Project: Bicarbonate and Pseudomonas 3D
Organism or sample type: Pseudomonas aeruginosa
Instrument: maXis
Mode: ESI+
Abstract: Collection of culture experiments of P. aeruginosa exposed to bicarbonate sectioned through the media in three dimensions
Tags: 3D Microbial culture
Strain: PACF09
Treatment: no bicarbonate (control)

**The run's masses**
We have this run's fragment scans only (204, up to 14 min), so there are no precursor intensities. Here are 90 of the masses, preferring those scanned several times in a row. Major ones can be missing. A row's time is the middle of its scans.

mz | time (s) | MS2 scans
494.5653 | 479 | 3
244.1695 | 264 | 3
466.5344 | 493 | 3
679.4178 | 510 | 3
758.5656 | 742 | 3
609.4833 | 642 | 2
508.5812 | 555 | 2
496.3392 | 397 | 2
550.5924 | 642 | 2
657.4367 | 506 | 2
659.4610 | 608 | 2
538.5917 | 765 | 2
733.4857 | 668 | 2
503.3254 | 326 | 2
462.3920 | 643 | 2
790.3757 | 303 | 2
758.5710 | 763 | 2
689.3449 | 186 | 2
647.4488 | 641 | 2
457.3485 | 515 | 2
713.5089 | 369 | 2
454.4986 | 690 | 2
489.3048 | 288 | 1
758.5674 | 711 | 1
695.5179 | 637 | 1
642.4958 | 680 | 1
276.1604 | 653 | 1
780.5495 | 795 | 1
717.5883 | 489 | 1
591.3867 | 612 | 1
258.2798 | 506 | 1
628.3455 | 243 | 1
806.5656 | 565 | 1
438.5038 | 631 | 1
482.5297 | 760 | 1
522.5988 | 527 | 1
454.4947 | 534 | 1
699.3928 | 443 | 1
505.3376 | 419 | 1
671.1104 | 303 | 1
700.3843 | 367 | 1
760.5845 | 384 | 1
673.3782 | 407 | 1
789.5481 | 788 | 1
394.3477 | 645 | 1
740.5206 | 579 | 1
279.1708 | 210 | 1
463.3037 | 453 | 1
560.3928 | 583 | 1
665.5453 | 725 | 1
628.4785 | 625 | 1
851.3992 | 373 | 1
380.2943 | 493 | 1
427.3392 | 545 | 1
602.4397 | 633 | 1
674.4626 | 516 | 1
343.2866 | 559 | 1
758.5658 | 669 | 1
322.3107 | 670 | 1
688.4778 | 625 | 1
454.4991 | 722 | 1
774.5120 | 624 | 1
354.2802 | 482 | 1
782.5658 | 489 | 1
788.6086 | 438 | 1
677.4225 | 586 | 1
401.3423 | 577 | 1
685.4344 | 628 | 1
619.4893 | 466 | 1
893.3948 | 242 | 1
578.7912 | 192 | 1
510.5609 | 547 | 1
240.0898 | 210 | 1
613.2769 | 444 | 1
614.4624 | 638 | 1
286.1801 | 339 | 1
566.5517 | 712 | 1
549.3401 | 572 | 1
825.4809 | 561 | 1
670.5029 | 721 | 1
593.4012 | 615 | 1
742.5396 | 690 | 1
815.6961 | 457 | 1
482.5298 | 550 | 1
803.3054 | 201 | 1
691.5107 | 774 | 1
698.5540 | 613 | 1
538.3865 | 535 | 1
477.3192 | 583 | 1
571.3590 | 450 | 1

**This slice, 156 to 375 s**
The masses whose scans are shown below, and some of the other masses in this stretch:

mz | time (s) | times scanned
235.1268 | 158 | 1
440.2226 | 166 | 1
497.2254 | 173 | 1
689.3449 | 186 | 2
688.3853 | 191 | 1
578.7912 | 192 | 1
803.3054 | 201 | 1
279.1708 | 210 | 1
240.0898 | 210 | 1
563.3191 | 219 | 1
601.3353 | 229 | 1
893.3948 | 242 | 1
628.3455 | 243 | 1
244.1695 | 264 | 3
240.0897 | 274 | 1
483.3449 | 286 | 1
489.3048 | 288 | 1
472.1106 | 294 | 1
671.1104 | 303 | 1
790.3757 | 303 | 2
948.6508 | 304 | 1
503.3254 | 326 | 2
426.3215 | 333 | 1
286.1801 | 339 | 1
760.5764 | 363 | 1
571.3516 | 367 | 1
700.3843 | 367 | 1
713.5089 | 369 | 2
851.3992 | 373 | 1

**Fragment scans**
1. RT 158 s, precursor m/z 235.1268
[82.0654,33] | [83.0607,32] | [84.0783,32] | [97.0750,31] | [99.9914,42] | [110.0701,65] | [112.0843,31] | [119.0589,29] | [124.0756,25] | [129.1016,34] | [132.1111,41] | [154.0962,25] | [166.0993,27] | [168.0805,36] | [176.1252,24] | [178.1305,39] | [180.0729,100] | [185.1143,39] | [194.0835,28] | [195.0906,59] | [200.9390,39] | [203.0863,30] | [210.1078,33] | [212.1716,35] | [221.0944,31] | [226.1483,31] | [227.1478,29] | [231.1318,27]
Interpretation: Low-mass fragments fit 83.0607 C4H7N2+, 82.0654 C5H8N+. No formula scored well. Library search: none.

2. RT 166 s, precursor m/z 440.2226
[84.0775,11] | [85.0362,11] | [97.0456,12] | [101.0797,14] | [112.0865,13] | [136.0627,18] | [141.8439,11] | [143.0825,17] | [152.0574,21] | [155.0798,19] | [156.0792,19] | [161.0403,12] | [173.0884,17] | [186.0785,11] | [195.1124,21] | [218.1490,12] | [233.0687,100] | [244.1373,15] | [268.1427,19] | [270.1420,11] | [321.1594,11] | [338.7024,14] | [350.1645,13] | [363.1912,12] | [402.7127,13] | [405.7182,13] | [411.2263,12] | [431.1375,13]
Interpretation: No formula scored well. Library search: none.

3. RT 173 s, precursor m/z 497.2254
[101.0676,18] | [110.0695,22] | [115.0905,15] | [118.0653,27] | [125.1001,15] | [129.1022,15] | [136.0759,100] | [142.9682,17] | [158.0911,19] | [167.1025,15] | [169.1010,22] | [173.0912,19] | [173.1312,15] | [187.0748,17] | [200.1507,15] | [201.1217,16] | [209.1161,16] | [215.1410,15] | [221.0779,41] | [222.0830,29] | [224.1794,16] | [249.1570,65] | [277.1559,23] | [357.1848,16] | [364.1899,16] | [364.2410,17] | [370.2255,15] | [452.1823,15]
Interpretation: Low-mass fragments fit 169.1010 C13H13+, 118.0653 C8H8N+. No formula scored well. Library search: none.

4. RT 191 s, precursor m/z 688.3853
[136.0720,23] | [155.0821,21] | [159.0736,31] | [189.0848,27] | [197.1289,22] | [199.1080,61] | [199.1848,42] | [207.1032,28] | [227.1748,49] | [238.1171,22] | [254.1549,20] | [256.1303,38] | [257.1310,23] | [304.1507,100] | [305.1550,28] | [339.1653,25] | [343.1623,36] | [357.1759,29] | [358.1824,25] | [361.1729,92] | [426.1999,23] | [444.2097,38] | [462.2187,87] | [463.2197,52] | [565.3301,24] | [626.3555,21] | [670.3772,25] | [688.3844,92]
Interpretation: Losses from the precursor: H2O to 670.3772. No formula scored well. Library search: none.

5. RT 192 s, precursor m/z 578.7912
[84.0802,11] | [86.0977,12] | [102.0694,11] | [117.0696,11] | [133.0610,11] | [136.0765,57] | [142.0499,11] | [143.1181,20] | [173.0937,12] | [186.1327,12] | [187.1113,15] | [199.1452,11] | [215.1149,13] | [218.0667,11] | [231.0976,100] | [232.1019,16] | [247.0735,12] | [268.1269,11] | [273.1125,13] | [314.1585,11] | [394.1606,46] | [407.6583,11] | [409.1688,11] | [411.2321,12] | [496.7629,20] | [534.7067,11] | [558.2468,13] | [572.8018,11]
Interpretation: Low-mass fragments fit 142.0499 C6H8NO3+, 136.0765 C8H10NO+, 117.0696 C9H9+, 84.0802 C5H10N+. Commonly read as 136.0765 (tyrosine immonium), though other structures fit. No formula scored well. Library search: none.

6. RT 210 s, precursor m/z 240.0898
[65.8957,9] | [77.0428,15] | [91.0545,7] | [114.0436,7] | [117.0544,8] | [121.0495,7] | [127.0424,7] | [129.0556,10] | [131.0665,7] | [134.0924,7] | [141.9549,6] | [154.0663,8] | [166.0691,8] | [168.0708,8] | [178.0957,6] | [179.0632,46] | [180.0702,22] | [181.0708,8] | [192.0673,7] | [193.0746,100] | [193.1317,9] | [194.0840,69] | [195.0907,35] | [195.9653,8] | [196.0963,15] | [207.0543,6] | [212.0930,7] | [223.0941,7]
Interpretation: Losses from the precursor: CH2O2 to 194.0840. Low-mass fragments fit 117.0544 C5H9O3+, 91.0545 C7H7+. No formula scored well. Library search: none.

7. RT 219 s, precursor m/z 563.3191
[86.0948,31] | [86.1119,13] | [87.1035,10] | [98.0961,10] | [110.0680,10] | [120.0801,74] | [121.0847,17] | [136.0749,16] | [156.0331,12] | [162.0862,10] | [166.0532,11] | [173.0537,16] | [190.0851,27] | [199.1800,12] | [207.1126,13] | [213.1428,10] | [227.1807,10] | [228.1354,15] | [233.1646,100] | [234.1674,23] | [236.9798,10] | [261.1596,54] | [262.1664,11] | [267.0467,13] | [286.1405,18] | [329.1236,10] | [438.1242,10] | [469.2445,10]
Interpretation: Low-mass fragments fit 120.0801 C8H10N+, 98.0961 C6H12N+. Commonly read as 120.0801 (phenylalanine immonium), though other structures fit. No formula scored well. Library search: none.

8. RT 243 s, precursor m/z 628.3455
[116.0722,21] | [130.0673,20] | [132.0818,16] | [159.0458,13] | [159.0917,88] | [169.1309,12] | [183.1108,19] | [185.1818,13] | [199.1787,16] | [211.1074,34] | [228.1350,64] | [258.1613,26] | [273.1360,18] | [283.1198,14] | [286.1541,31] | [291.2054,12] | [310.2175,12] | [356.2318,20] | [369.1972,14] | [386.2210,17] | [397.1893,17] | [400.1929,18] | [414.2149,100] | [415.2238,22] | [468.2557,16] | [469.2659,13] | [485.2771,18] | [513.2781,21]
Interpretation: Ion formula probably C31H46N7O7+. Confidence 0.54.
Peak assignments:
132.0818 C9H10N+
159.0917 C10H11N2+
183.1108 C7H13N5O+•
211.1074 C10H15N2O3+
228.1350 C10H18N3O3+
286.1541 C16H20N3O2+
291.2054 C17H27N2O2+
356.2318 C21H30N3O2+
397.1893 C21H25N4O4+
400.1929 C15H26N7O6+
414.2149 C21H28N5O4+
468.2557 C20H34N7O6+
485.2771 C26H37N4O5+
513.2781 C26H37N6O5+

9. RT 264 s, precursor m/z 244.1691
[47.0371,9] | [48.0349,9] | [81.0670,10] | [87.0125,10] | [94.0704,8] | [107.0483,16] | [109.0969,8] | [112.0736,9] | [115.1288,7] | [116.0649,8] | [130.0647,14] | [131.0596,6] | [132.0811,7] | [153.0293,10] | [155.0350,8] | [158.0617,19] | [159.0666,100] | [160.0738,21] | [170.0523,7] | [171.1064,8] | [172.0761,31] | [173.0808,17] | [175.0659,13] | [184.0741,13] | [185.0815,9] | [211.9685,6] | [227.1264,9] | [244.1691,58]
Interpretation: Ion C16H22NO+, likely [M+H]+ of C16H21NO; structure open. Confidence 0.92.
Ranked candidates for C16H21NO [M+H]+:
HHQ, CCCCCCCc1cc(=O)c2ccccc2[nH]1 0.10
2-(5-methylhexyl)-1H-quinolin-4-one, CC(C)CCCCc1cc(=O)c2ccccc2[nH]1 0.04
none of these 0.86
Peak assignments:
107.0483 C7H7O+
130.0647 C9H8N+
132.0811 C9H10N+
159.0666 C10H9NO+•
172.0761 C11H10NO+ loss of C5H12
244.1691 precursor

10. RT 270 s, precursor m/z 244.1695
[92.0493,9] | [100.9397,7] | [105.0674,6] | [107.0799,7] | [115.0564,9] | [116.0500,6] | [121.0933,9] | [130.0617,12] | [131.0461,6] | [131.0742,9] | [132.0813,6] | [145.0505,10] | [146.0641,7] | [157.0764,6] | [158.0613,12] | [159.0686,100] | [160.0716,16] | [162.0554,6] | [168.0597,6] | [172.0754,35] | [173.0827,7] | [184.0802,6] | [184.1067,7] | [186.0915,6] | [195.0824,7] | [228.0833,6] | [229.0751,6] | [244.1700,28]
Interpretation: Ion C16H22NO+, likely [M+H]+ of C16H21NO; structure open. Confidence 0.71.
Peak assignments:
92.0493 C6H6N+
116.0500 C8H6N+
132.0813 C9H10N+
159.0686 C10H9NO+•
172.0754 C11H10NO+ loss of C5H12
186.0915 C12H12NO+ loss of C4H10
244.1700 precursor

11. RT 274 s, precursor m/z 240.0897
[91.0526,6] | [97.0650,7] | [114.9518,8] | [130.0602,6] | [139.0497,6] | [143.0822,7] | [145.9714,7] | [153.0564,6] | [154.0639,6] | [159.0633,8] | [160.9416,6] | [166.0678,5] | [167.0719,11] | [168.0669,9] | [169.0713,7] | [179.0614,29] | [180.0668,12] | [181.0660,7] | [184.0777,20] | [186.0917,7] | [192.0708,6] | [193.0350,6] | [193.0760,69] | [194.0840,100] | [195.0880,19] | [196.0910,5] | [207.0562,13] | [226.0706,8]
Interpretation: Losses from the precursor: CH2O2 to 194.0840. No formula scored well. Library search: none.

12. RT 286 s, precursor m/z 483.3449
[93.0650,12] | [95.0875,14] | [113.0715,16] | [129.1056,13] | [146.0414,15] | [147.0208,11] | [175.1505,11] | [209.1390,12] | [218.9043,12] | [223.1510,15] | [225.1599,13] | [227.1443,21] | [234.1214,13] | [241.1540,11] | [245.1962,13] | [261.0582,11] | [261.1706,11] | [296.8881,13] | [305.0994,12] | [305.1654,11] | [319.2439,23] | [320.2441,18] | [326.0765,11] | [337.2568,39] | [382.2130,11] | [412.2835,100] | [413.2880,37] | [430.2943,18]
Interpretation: [M+NH4]+ of C26H43NO6; probably glycocholic acid, CC(CCC(=O)NCC(=O)O)C1CCC2C3C(O)CC4CC(O)CCC4(C)C3CC(O)C12C or a near isomer. Confidence 0.74.
Peak assignments:
93.0650 C2H9N2O2+
113.0715 C5H9N2O+
209.1390 C9H21O5+
225.1599 C12H21N2O2+
227.1443 C16H19O+
241.1540 C12H21N2O3+
261.1706 C13H25O5+
319.2439 C24H31+
320.2441 C16H34NO5+
337.2568 C17H37O6+
412.2835 C26H38NO3+
430.2943 C26H40NO4+ loss of 2 H2O + NH3

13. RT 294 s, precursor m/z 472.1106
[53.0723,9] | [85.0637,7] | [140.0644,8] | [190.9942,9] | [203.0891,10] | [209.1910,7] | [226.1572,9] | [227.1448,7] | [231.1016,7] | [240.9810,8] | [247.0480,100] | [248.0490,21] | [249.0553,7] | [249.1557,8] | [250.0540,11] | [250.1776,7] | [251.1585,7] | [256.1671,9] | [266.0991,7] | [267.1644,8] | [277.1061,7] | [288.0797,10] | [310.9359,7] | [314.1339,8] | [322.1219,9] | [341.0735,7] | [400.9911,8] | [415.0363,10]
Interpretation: Candidate ion formulas, none certain: C20H26NO8S2+, score 0.09. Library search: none.

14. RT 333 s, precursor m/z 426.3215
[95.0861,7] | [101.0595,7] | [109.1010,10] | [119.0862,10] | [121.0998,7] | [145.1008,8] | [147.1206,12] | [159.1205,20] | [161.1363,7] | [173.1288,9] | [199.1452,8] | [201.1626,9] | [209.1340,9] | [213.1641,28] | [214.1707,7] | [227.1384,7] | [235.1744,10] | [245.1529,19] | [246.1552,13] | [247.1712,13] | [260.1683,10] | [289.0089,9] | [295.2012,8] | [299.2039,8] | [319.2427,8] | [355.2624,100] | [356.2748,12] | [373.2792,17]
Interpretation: Ion C24H44NO5+, likely [M+NH4]+ of C24H40O5; structure open. Confidence 0.94. Likely class: Steroids and steroid derivatives.
Ranked candidates for C24H40O5 [M+NH4]+:
Muricholic acid, CC(CCC(=O)O)C1CCC2C3C(O)C(O)C4CC(O)CCC4(C)C3CCC12C 0.09
cholic acid, CC(CCC(=O)O)C1CCC2C3C(O)CC4CC(O)CCC4(C)C3CC(O)C12C 0.08
1,3,12-Trihydroxycholan-24-oic acid, CC(CCC(=O)O)C1CCC2C3CCC4CC(O)CC(O)C4(C)C3CC(O)C12C 0.04
avicholic acid, CC(CCC(=O)O)C1C(O)CC2C3C(O)CC4CC(O)CCC4(C)C3CCC21C 0.04
1beta,3alpha,7alpha-Trihydroxy-5beta-cholan-24-oic Acid, CC(CCC(=O)O)C1CCC2C3C(O)CC4CC(O)CC(O)C4(C)C3CCC12C 0.03
none of these 0.72
Peak assignments:
95.0861 C7H11+
101.0595 C5H9O2+
109.1010 C8H13+
119.0862 C9H11+
121.0998 C9H13+
145.1008 C11H13+
201.1626 C15H21+
213.1641 C16H21+
355.2624 C24H35O2+

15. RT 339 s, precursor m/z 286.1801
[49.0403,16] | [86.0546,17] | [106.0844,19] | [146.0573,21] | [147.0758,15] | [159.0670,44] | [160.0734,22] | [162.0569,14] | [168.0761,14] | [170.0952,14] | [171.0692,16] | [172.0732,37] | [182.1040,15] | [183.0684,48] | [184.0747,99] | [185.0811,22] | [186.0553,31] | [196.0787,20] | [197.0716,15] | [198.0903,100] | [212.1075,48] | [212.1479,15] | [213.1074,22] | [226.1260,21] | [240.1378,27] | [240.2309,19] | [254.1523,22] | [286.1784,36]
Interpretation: Losses from the precursor: CH4O to 254.1523, C2H6O to 240.1378. Candidate ion formulas, none certain: C18H24NO2+, score 0.81. Top candidate: [M+H]+ of C18H23NO2. Under C18H24NO2+: fragment formulas: 254.1523 C17H20NO+, 240.1378 C16H18NO+, 212.1075 C14H14NO+, 198.0903 C13H12NO+, 186.0553 C11H8NO2+, 184.0747 C12H10NO+, 170.0952 C12H12N+. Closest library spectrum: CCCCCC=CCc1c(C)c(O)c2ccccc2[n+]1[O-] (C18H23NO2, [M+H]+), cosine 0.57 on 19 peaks; too weak to name it.

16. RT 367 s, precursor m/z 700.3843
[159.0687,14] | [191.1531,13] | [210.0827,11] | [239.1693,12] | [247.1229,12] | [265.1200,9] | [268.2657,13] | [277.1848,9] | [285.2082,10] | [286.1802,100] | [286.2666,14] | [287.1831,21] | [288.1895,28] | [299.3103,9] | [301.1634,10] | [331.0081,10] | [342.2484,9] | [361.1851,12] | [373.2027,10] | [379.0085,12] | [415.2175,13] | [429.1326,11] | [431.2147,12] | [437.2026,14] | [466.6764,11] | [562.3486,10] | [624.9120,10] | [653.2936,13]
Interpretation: No formula scored well. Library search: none.

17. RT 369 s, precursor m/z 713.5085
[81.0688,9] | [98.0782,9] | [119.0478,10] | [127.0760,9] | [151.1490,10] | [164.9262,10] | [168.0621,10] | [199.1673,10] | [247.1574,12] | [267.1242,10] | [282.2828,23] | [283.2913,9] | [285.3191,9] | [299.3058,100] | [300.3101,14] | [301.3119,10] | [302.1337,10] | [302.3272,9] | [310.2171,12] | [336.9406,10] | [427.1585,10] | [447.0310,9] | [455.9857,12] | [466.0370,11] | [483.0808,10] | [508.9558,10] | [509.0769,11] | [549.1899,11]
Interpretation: Low-mass fragments fit 151.1490 C11H19+, 127.0760 C7H11O2+. No formula scored well. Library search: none.

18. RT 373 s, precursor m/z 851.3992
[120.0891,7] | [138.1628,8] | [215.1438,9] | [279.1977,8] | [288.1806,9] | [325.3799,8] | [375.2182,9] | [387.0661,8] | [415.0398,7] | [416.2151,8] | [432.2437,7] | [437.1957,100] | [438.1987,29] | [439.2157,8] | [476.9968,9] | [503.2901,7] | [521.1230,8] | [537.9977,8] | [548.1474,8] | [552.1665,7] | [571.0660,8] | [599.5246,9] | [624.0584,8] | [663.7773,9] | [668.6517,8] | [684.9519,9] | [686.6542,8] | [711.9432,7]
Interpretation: Ion formula probably C48H60NaO12+. This scan alone may not settle the call. Confidence 0.77.
Peak assignments:
215.1438 C15H19O+
375.2182 C22H31O5+
521.1230 C29H22NaO8+

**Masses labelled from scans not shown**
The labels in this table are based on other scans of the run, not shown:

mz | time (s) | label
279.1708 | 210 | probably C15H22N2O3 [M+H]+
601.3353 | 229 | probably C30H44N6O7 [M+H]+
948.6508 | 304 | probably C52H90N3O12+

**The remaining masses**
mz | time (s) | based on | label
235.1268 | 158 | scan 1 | unlabelled
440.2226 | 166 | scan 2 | unlabelled
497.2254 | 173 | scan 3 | unlabelled
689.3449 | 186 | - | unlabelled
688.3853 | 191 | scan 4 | unlabelled
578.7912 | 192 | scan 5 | unlabelled
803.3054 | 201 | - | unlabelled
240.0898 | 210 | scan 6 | unlabelled
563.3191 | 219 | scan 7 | unlabelled
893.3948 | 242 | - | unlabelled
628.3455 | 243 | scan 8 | tentatively C31H46N7O7+
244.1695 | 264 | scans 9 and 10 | probably C16H21NO [M+H]+
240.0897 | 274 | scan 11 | unlabelled
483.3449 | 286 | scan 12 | likely glycocholic acid or an isomer, C26H43NO6 [M+NH4]+
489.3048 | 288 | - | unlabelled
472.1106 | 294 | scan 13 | unlabelled
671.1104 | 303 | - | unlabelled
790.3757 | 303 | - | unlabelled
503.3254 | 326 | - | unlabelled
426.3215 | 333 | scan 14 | probably C24H40O5 [M+NH4]+
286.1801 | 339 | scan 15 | unlabelled
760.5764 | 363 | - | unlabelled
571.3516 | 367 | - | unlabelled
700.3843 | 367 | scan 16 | unlabelled
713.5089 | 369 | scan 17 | unlabelled
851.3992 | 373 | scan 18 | tentatively C48H60NaO12+